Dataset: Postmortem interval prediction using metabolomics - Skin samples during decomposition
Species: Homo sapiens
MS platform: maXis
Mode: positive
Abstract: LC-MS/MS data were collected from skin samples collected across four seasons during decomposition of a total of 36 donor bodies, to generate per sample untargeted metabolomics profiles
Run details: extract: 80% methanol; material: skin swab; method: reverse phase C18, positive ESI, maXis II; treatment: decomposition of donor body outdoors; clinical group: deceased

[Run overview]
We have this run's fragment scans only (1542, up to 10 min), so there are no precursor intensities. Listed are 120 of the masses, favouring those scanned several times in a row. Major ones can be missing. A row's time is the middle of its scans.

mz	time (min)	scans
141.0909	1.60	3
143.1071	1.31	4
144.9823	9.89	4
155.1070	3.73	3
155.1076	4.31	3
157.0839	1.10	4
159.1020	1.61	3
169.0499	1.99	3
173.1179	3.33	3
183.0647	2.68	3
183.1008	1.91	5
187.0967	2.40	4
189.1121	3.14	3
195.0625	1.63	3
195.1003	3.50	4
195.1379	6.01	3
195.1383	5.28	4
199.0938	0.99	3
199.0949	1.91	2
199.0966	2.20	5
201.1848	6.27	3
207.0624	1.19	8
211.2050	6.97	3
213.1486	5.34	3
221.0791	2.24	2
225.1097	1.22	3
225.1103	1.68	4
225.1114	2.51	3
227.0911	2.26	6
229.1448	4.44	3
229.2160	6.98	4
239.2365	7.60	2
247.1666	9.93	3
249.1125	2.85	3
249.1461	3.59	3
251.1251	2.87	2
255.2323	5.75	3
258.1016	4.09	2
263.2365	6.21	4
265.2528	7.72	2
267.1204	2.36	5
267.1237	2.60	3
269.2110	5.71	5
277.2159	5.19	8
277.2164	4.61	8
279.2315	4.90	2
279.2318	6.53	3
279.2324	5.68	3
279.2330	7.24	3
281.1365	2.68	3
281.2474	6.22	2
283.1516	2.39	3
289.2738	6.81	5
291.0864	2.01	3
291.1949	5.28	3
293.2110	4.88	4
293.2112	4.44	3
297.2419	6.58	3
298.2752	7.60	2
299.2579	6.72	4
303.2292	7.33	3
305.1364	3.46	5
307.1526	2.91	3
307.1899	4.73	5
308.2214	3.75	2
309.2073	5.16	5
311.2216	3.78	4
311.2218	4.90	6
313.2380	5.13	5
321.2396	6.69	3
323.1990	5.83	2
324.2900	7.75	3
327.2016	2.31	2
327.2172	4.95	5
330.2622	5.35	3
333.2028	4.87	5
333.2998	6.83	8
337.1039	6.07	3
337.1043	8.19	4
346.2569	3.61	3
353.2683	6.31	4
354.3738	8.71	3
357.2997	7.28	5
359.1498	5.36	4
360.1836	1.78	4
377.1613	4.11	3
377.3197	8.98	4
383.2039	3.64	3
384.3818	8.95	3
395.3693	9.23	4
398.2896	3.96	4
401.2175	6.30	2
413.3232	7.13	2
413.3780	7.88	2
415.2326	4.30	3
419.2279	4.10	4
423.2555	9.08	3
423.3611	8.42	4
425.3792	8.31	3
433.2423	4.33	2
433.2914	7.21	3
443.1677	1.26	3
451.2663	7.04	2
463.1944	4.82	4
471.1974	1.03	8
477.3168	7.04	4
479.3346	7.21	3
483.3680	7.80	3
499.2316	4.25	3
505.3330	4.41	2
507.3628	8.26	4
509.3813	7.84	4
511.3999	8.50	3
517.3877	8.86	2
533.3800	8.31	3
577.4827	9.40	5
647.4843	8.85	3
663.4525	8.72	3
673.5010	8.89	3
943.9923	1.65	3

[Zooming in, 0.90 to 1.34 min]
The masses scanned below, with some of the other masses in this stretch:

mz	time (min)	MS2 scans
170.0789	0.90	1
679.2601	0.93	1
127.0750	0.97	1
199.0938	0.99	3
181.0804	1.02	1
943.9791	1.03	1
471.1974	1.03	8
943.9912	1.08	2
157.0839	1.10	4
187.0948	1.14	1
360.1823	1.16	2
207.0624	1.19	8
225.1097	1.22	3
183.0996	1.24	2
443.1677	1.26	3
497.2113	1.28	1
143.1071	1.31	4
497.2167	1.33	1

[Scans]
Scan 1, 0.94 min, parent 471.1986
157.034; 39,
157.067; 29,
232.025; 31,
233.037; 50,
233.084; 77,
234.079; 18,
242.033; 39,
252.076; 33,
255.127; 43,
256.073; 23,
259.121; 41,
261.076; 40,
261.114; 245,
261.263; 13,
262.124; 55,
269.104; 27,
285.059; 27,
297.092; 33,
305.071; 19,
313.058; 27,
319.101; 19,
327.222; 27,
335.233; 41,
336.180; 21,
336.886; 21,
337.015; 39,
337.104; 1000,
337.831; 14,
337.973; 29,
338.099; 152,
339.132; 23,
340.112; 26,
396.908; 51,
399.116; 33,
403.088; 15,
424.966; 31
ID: Best ion formula, uncertain: C24H32NaO8+. Estimated probability 0.62.
Annotated peaks:
  261.114 C15H17O4+
  337.104 C18H18NaO5+

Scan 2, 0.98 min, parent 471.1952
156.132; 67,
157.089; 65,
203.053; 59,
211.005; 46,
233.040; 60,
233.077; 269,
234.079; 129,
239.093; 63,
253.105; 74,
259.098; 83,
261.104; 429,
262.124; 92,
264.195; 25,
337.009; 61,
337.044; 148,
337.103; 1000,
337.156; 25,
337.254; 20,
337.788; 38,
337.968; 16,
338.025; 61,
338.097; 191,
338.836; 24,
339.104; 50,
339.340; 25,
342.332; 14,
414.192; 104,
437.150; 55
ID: Likely formula C24H32O8 ([M+Na]+, ion C24H32NaO8+). A better scan would help confirm this. Estimated probability 0.75.
Annotated peaks:
  203.053 C6H12NaO6+
  233.077 C11H14NaO4+
  239.093 C12H15O5+
  259.098 C15H15O4+
  337.103 C18H18NaO5+

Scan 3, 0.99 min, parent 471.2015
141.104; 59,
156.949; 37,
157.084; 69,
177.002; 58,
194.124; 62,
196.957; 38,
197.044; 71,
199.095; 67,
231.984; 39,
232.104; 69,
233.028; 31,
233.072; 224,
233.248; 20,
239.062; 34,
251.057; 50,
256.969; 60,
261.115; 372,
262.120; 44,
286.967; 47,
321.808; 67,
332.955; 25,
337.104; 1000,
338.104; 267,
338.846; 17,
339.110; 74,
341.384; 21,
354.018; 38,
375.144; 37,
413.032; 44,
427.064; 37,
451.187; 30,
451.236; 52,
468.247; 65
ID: Likely formula C24H32O8 ([M+Na]+, ion C24H32NaO8+). A better scan would help confirm this. Estimated probability 0.72.
Annotated peaks:
  157.084 C6H14NaO3+
  251.057 C12H11O6+
  261.115 C15H17O4+
  337.104 C18H18NaO5+

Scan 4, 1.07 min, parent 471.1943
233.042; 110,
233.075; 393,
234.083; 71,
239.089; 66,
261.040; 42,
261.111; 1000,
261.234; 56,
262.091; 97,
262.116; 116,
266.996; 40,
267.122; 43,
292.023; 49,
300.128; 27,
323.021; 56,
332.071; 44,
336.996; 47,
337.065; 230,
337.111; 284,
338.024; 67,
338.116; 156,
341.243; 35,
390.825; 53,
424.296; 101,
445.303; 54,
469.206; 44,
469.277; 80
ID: Likely formula C24H32O8 ([M+Na]+, ion C24H32NaO8+). A better scan would help confirm this. Estimated probability 0.75.

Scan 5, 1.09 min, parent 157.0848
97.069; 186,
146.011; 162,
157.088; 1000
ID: Best ion formula, uncertain: C8H13O3+. A better scan would help confirm this.

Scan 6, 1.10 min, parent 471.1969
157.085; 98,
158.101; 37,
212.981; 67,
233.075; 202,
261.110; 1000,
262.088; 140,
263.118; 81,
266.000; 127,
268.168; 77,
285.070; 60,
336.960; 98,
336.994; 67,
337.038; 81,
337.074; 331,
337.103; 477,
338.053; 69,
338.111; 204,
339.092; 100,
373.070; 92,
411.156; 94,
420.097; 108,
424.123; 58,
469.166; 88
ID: Likely formula C24H32O8 ([M+Na]+, ion C24H32NaO8+). A better scan would help confirm this. Estimated probability 0.77.
Annotated peaks:
  285.070 C14H14NaO5+
  337.103 C18H18NaO5+

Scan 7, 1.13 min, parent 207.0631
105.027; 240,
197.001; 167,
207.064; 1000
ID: Best ion formula, uncertain: C9H12NaO4+. A better scan would help confirm this.

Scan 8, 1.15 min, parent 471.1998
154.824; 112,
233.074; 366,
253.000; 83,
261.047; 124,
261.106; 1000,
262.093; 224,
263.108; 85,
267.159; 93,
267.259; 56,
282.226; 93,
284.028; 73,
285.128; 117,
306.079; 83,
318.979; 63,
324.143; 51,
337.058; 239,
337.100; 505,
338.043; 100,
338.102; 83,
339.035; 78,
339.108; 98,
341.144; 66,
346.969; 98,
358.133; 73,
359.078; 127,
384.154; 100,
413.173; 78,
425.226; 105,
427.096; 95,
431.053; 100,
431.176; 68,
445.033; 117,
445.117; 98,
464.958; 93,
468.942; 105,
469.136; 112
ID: Best ion formula, uncertain: C24H32NaO8+. A better scan would help confirm this. Some main peaks are unassigned, so the spectrum may be mixed.

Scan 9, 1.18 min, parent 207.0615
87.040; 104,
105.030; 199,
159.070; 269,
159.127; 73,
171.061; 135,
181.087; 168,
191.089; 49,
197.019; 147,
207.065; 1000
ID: Best ion formula, uncertain: C9H12NaO4+. A better scan would help confirm this.

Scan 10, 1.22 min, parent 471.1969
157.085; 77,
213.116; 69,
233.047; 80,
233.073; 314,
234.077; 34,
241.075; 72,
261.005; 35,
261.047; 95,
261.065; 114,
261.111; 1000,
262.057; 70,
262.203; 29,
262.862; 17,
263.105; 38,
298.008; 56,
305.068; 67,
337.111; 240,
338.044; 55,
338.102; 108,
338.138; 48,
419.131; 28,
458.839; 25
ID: Likely formula C24H32O8 ([M+Na]+, ion C24H32NaO8+). A better scan would help confirm this. Estimated probability 0.77.
Annotated peaks:
  157.085 C8H13O3+
  233.047 C12H9O5+
  305.068 C15H13O7+

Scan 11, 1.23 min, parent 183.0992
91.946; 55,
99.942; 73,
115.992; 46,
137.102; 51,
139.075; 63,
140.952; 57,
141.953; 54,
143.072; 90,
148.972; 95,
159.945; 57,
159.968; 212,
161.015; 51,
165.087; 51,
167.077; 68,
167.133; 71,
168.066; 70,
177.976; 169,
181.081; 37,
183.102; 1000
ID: Best ion formula, uncertain: C10H15O3+. A better scan would help confirm this.

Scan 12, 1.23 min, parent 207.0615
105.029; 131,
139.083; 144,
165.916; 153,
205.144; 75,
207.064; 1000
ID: Best ion formula, uncertain: C9H12NaO4+. A better scan would help confirm this.

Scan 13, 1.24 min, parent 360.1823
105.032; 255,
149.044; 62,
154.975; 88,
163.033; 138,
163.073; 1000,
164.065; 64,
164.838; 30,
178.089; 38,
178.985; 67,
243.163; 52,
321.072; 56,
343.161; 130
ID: Composition C20H26NO5+; not identified further. A better scan would help confirm this. Some main peaks are unassigned, so the spectrum may be mixed.

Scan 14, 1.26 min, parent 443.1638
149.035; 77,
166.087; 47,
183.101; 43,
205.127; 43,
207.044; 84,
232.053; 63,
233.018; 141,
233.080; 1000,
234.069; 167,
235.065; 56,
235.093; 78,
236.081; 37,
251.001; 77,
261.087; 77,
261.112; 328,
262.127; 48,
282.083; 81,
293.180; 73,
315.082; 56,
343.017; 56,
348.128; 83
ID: Composition C22H28NaO8+; not identified further. A better scan would help confirm this. Estimated probability 0.95.
Annotated peaks:
  235.093 C11H16NaO4+
  261.087 C16H14NaO2+
  315.082 C15H16NaO6+

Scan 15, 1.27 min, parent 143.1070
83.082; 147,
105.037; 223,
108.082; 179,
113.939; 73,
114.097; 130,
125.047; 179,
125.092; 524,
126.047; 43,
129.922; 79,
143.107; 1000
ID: Best ion formula, uncertain: C8H15O2+. Some main peaks are unassigned, so the spectrum may be mixed.

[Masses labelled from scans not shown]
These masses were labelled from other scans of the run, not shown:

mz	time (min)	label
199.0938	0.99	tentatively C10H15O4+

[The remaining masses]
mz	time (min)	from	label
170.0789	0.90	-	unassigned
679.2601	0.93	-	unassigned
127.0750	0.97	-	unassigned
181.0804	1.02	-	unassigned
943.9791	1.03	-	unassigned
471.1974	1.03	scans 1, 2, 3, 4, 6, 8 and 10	probably C24H32O8 [M+Na]+
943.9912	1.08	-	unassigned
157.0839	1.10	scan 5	tentatively C8H13O3+
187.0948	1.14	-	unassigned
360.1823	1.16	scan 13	probably C20H26NO5+ (the spectrum may be mixed)
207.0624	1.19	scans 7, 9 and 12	tentatively C9H12NaO4+
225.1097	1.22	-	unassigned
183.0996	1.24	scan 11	tentatively C10H15O3+
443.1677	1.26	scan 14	probably C22H28NaO8+
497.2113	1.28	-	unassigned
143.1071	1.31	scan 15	tentatively C8H15O2+ (the spectrum may be mixed)
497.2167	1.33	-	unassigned